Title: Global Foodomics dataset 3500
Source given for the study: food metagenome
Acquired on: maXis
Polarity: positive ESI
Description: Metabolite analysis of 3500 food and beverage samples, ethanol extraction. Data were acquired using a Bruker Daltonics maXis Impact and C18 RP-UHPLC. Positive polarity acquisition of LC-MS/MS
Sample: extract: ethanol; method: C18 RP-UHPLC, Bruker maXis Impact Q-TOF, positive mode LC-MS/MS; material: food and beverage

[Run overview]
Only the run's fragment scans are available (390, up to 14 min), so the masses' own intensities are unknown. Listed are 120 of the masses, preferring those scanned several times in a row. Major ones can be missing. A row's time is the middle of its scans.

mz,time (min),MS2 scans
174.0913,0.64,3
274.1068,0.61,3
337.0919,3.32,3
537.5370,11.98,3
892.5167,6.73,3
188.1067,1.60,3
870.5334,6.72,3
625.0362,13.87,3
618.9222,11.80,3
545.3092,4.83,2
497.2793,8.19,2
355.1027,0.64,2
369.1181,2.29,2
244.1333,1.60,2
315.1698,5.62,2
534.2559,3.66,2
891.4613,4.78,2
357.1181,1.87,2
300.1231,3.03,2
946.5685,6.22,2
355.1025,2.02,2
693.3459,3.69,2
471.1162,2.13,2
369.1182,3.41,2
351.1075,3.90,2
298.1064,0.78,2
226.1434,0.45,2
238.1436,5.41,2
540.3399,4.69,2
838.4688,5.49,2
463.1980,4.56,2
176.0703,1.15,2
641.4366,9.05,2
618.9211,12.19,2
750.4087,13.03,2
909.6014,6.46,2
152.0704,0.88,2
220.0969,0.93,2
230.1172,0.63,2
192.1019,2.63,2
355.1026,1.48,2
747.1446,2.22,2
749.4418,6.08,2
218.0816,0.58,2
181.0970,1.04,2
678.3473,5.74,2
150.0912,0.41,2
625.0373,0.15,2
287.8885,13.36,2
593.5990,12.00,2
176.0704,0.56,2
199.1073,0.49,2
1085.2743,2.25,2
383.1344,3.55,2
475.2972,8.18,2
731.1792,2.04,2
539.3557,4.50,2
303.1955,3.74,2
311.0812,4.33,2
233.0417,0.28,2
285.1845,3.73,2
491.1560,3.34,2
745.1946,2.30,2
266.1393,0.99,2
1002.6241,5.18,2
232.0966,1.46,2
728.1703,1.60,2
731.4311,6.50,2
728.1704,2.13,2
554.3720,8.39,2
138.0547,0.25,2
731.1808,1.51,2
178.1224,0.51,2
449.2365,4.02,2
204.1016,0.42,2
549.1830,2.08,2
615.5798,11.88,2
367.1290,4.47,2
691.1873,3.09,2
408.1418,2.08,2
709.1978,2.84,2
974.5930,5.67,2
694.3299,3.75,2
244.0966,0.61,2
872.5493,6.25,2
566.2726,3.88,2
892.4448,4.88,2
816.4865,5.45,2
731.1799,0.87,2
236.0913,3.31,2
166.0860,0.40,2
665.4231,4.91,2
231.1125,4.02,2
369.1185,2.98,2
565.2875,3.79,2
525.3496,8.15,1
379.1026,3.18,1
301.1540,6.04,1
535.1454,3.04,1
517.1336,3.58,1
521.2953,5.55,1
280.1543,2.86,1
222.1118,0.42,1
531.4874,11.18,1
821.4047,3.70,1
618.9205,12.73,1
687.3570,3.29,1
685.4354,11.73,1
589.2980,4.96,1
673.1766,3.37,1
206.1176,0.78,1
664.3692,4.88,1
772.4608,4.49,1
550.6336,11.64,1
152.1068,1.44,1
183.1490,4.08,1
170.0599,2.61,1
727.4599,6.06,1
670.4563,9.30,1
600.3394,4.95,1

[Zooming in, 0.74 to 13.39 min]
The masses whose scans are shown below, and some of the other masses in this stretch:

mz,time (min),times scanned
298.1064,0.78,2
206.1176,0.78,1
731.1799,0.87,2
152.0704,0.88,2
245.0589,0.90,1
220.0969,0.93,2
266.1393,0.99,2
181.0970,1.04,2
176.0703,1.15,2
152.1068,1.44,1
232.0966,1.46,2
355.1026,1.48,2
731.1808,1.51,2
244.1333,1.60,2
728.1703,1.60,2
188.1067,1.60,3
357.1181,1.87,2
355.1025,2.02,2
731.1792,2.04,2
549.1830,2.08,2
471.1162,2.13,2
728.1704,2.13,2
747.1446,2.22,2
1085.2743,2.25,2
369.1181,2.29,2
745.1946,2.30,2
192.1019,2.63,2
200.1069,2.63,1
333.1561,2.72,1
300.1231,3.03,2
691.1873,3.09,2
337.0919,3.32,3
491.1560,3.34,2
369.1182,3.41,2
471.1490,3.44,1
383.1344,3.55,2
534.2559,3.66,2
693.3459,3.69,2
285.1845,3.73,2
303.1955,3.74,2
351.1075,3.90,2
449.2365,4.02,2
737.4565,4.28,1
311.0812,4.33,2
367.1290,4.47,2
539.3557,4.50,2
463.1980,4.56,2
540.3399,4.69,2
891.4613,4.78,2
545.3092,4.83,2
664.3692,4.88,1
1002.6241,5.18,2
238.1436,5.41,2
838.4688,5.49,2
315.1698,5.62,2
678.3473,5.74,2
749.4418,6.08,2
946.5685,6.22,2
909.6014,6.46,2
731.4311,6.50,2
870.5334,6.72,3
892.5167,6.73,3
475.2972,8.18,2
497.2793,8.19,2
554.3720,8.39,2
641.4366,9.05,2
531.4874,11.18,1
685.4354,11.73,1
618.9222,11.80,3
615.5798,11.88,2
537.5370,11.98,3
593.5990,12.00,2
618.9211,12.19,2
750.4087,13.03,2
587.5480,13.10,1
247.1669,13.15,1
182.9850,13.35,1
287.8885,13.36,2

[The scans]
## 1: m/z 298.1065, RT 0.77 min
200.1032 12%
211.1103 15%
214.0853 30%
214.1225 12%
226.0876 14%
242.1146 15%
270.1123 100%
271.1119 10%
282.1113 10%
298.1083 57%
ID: Likely metal adduct ion.

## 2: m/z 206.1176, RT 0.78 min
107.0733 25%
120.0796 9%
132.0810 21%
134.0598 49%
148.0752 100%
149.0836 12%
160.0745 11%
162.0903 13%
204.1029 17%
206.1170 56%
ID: Likely formula C12H15NO2 ([M+H]+, ion C12H16NO2+).
Assigned peaks: 107.0733: C7H9N+• | 120.0796: C8H10N+ loss of C4H6O2 | 132.0810: C9H10N+ loss of C3H6O2 | 134.0598: C8H8NO+ loss of C4H8O | 148.0752: C9H10NO+ loss of C3H6O | 149.0836: C9H11NO+• | 160.0745: C10H10NO+ loss of C2H6O | 162.0903: C10H12NO+ loss of C2H4O | 206.1170: precursor

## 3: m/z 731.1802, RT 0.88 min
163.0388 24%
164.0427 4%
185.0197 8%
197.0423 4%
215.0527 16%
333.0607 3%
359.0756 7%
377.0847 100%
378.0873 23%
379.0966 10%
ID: Ion formula C32H36NaO18+; adduct and structure open. Likely class: Organooxygen compounds.
Assigned peaks: 163.0388: C9H7O3+ | 185.0197: C9H6NaO3+ | 215.0527: C7H12NaO6+ | 359.0756: C18H15O8+ | 379.0966: C25H15O4+

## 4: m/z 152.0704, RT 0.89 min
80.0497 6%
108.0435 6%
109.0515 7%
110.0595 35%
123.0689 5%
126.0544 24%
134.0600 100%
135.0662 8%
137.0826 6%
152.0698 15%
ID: Likely formula C8H9NO2 ([M+H]+, ion C8H10NO2+).
Assigned peaks: 80.0497: C5H6N+ loss of C3H4O2 | 108.0435: C6H6NO+ loss of C2H4O | 110.0595: C6H8NO+ loss of C2H2O | 126.0544: C6H8NO2+ loss of C2H2 | 134.0600: C8H8NO+ loss of H2O | 152.0698: precursor

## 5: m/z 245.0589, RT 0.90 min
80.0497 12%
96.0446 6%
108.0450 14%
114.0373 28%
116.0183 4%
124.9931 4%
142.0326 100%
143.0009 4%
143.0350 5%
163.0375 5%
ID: Likely formula C9H12N2O4S ([M+H]+, ion C9H13N2O4S+). Likely class: Carboxylic acids and derivatives.
Chance of each structure for C9H12N2O4S [M+H]+: O=C(O)CNC(=O)C1CSC2CCC(=O)N21 (in silico): 10% | O=C(O)CNC(=O)C12CCC(=O)N1CCS2 (in silico): 5% | other: 85%
Assigned peaks: 80.0497: C5H6N+ | 96.0446: C5H6NO+ | 108.0450: C6H6NO+ | 114.0373: C5H8NS+ | 142.0326: C6H8NOS+

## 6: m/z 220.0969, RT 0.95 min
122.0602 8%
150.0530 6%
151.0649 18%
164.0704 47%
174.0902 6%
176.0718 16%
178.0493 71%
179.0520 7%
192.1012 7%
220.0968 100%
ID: Tentative composition C12H14NO3+. Another ion of the same compound would help confirm this.
Assigned peaks: 122.0602: C7H8NO+ loss of C5H6O2 | 164.0704: C9H10NO2+ loss of C3H4O | 174.0902: C11H12NO+ loss of CH2O2 | 178.0493: C9H8NO3+ loss of C3H6 | 192.1012: C11H14NO2+ loss of CO | 220.0968: precursor

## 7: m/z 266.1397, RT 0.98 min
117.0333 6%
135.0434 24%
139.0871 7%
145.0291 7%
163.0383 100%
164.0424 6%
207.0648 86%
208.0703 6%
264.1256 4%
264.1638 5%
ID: Formula C14H20NO4, ion [M]+. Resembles Caffeoylcholine (C[N+](C)(C)CCOC(=O)C=Cc1ccc(O)c(O)c1) but not peak for peak; possibly an isomer.
Assigned peaks: 117.0333: C8H5O+ | 135.0434: C8H7O2+ | 145.0291: C9H5O2+ | 163.0383: C9H7O3+ | 207.0648: C11H11O4+ loss of C3H9N

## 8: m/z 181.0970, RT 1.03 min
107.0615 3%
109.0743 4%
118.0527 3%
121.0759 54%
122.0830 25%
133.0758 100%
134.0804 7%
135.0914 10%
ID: Ion formula C9H13N2O2+; adduct and structure open.
Assigned peaks: 121.0759: C7H9N2+ loss of C2H4O2 | 122.0830: C7H10N2+• | 133.0758: C8H9N2+ loss of CH4O2 | 135.0914: C8H11N2+ loss of CH2O2

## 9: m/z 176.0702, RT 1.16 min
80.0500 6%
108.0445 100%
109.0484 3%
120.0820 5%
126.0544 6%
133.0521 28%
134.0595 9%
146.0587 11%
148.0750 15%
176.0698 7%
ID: Ion formula C10H10NO2+; adduct and structure open.
Assigned peaks: 80.0500: C5H6N+ loss of C5H4O2 | 108.0445: C6H6NO+ loss of C4H4O | 126.0544: C6H8NO2+ loss of C4H2 | 133.0521: C8H7NO+• | 134.0595: C8H8NO+ loss of C2H2O | 148.0750: C9H10NO+ loss of CO | 176.0698: precursor

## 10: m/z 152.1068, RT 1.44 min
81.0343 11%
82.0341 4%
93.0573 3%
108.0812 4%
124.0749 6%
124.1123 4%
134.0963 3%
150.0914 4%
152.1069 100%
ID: Likely formula C9H13NO ([M+H]+, ion C9H14NO+).
Assigned peaks: 81.0343: C5H5O+ loss of C4H9N | 93.0573: C6H7N+• | 108.0812: C7H10N+ loss of C2H4O | 124.0749: C7H10NO+ loss of C2H4 | 124.1123: C8H14N+ loss of CO | 134.0963: C9H12N+ loss of H2O | 152.1069: precursor

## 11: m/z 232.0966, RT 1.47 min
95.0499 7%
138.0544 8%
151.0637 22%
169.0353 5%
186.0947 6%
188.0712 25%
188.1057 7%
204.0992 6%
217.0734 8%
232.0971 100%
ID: Ion formula C13H14NO3+; adduct and structure open.
Assigned peaks: 95.0499: C6H7O+ | 138.0544: C7H8NO2+ loss of C6H6O | 188.0712: C11H10NO2+ loss of C2H4O | 188.1057: C12H14NO+ loss of CO2 | 217.0734: C12H11NO3+• | 232.0971: precursor

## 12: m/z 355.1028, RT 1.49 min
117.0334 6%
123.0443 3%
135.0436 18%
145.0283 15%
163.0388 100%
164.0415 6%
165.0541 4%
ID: Level 2: Chlorogenic Acid | C16H18O9 | [M+H]+ | O=C(C=Cc1ccc(O)c(O)c1)OC1CC(O)(C(=O)O)CC(O)C1O Could also be Cryptochlorogenic acid (O=C(C=Cc1ccc(O)c(O)c1)OC1C(O)CC(O)(C(=O)O)CC1O).
Assigned peaks: 117.0334: C8H5O+ | 135.0436: C8H7O2+ | 145.0283: C9H5O2+ | 163.0388: C9H7O3+

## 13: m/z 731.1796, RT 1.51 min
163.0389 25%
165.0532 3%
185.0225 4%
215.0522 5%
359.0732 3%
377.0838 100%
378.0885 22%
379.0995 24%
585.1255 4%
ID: Appears at about the same time as scan 12, and together they fit one molecule, C16H18O9, as [M+H]+ there and [2M+Na]+ here. That would make the ion C32H36NaO18+.
Assigned peaks: 163.0389: C9H7O3+ | 215.0522: C7H12NaO6+ | 377.0838: C16H18NaO9+ | 379.0995: C16H20NaO9+

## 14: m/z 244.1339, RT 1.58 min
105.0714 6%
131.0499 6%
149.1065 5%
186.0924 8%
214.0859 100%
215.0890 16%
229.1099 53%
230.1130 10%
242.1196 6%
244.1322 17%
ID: Ranked ion formulas (unconfirmed): C15H18NO2+ 0.88. If right, neutral C15H17NO2, [M+H]+. Under C15H18NO2+: assigned product ions: 214.0859 C13H12NO2+, 131.0499 C9H7O+. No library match.

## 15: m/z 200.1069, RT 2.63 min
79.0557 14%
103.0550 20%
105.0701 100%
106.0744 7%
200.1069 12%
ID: Tentative composition C13H14NO+. The call may need more than this one scan.
Assigned peaks: 103.0550: C8H7+ loss of C5H7NO | 105.0701: C8H9+ loss of C5H5NO | 200.1069: precursor

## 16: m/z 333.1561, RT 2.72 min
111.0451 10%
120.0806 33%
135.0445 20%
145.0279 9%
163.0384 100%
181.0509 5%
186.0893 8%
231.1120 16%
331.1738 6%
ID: Ranked ion formulas (unconfirmed): C16H21N4O4+ 0.69. If right, neutral C16H20N4O4, [M+H]+. Under C16H21N4O4+: assigned product ions: 231.1120 C13H15N2O2+, 163.0384 C9H7O3+, 145.0279 C9H5O2+, 135.0445 C8H7O2+, 120.0806 C8H10N+. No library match.

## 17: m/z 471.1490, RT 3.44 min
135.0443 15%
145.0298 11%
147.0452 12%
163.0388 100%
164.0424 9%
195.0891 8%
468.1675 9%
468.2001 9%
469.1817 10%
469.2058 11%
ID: Likely formula C21H26O12 ([M+H]+, ion C21H27O12+).
Assigned peaks: 135.0443: C8H7O2+ | 163.0388: C9H7O3+

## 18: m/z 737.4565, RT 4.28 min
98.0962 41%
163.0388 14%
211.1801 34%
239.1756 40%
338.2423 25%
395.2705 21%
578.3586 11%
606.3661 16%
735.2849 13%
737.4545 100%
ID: Small ions: 98.0962 C6H12N+. No confident formula. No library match.

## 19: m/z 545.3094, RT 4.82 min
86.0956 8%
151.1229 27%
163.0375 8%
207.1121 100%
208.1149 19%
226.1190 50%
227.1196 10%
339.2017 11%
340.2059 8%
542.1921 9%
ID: Small ions: 151.1229 C9H15N2+, 86.0956 C5H12N+. No confident formula. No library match.

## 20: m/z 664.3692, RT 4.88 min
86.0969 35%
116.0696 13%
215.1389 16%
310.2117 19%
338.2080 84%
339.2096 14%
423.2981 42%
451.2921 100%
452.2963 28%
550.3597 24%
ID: Small ions: 116.0696 C5H10NO2+, 86.0969 C5H12N+. No confident formula. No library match.

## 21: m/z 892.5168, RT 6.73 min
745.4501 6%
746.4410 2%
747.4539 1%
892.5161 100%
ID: Tentative composition C45H71N7NaO10+. This scan alone may not settle the call.

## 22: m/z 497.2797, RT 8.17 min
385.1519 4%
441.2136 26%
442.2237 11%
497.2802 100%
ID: Tentative composition C32H37N2O3+. This scan alone may not settle the call.

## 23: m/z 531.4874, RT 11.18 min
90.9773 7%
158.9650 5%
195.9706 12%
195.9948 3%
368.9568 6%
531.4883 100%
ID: Ion formula C32H64N2NaO2+; adduct and structure open. Another ion of the same compound would help confirm this.

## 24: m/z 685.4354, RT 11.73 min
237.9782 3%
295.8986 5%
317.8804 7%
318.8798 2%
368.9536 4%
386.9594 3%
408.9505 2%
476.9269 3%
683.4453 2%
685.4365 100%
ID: Tentative composition C42H63NaO4P+. Another ion of the same compound would help confirm this.

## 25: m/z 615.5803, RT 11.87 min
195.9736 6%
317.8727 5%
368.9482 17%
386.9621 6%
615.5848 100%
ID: Likely inorganic or metal-containing ion.

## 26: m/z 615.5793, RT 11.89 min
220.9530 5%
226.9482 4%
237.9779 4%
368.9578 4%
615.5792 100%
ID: Likely inorganic or metal-containing ion.

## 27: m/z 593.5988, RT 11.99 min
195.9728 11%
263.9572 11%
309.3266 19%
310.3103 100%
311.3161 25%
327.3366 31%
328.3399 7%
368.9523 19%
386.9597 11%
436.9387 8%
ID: Likely CCCCCCCCCCCCCCCCCC(=O)NCCNC(=O)CCCCCCCCCCCCCCCCC or a close isomer (C38H76N2O2, [M+H]+). Likely class: Fatty Acyls.
Assigned peaks: 309.3266: C20H41N2+ | 310.3103: C20H40NO+ | 327.3366: C20H43N2O+

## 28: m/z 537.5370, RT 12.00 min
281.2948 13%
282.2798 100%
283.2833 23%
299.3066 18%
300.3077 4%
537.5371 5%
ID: Tentatively N-[2-(hexadecanoylamino)ethyl]hexadecanamide, CCCCCCCCCCCCCCCC(=O)NCCNC(=O)CCCCCCCCCCCCCCC or a related isomer (C34H68N2O2, [M+H]+). Likely class: Fatty Acyls.
Assigned peaks: 281.2948: C18H37N2+ | 282.2798: C18H36NO+ | 299.3066: C18H39N2O+ | 537.5371: precursor

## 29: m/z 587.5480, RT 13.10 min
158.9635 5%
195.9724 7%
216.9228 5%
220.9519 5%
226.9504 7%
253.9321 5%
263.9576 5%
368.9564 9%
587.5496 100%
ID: Likely inorganic or metal-containing ion.

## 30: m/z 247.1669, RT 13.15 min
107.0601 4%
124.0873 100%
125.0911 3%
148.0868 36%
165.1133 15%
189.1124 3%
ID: Tentative composition C12H19N6+.
Assigned peaks: 107.0601: C6H7N2+ | 124.0873: C6H10N3+ | 148.0868: C8H10N3+ loss of C4H9N3 | 165.1133: C8H13N4+ loss of C4H6N2

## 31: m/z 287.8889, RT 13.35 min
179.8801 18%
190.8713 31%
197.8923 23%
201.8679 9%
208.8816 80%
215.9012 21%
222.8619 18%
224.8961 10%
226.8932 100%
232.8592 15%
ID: Likely inorganic or metal-containing ion.

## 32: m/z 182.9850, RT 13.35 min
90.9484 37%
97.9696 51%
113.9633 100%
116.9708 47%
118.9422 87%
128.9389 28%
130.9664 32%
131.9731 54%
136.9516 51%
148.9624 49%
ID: Likely inorganic or metal-containing ion.

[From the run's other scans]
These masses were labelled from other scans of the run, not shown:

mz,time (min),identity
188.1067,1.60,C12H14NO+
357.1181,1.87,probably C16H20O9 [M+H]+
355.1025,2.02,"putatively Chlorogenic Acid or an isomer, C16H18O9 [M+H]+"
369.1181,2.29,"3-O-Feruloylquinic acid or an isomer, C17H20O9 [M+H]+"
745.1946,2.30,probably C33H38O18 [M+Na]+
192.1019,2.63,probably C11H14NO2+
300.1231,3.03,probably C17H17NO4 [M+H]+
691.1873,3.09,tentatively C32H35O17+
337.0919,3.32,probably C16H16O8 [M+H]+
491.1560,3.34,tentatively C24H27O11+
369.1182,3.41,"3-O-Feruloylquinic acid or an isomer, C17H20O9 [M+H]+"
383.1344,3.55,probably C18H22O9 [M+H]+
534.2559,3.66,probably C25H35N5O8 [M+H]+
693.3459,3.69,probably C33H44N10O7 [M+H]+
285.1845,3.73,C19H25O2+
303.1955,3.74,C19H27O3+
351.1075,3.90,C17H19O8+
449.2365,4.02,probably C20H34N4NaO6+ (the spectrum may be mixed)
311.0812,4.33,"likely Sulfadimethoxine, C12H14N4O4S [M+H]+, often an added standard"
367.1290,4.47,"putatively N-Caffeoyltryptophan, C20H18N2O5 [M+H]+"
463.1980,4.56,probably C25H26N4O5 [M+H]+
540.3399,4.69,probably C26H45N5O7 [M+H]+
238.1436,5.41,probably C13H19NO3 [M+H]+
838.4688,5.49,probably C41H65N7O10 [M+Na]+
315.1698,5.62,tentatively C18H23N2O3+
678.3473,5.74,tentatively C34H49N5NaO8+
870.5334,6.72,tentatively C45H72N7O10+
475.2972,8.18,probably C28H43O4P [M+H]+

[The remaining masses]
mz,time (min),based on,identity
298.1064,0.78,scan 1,probably a metal adduct ion
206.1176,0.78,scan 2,probably C12H15NO2 [M+H]+
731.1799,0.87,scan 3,C32H36NaO18+
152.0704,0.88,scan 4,probably C8H9NO2 [M+H]+
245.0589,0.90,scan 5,probably C9H12N2O4S [M+H]+
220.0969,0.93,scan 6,tentatively C12H14NO3+
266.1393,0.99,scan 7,"tentatively Caffeoylcholine or an isomer, C14H20NO4 [M]+"
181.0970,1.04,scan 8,C9H13N2O2+
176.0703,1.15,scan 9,C10H10NO2+
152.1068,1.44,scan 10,probably C9H13NO [M+H]+
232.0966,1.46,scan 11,C13H14NO3+
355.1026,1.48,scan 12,"putatively Chlorogenic Acid or an isomer, C16H18O9 [M+H]+"
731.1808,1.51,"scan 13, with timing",probably [2M+Na]+ of the molecule that gives 355.1026 (putatively Chlorogenic Acid or an isomer)
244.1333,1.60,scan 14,no label
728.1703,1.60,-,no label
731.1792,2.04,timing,probably [2M+Na]+ of the molecule that gives 355.1025 (putatively Chlorogenic Acid or an isomer)
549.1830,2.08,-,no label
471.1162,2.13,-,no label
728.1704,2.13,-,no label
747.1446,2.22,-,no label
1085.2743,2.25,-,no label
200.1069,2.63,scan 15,tentatively C13H14NO+
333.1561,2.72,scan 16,no label
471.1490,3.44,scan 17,probably C21H26O12 [M+H]+
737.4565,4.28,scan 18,no label
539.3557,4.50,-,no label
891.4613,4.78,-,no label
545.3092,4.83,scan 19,no label
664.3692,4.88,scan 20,no label
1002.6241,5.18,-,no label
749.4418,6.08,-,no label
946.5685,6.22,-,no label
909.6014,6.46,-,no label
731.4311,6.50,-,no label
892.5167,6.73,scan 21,tentatively C45H71N7NaO10+
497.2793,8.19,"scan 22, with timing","tentatively C32H37N2O3+, though it may just be [M+Na]+ of the molecule that gives 475.2972 (C28H43O4P)"
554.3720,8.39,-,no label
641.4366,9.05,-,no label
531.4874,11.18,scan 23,probably C32H64N2NaO2+
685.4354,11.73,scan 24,tentatively C42H63NaO4P+
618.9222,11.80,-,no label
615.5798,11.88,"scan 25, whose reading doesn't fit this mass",no label
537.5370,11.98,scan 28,"tentatively N-[2-(hexadecanoylamino)ethyl]hexadecanamide or an isomer, C34H68N2O2 [M+H]+, usually a lab contaminant"
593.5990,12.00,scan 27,"likely CCCCCCCCCCCCCCCCCC(=O)NCCNC(=O)CCCCCCCCCCCCCCCCC or an isomer, C38H76N2O2 [M+H]+, usually a lab contaminant"
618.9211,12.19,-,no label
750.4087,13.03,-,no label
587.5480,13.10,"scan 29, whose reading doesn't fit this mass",no label
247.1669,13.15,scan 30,tentatively C12H19N6+
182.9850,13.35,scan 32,probably an inorganic or metal-containing ion
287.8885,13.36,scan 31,probably an inorganic or metal-containing ion

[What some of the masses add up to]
- At 1.48 min, 2 masses probably come from one molecule, putatively Chlorogenic Acid or an isomer (C16H18O9): 355.1026 [M+H]+ and 731.1808 [2M+Na]+.
- At 2.02 min, 2 masses probably come from one molecule, putatively Chlorogenic Acid or an isomer (C16H18O9): 355.1025 [M+H]+ and 731.1792 [2M+Na]+.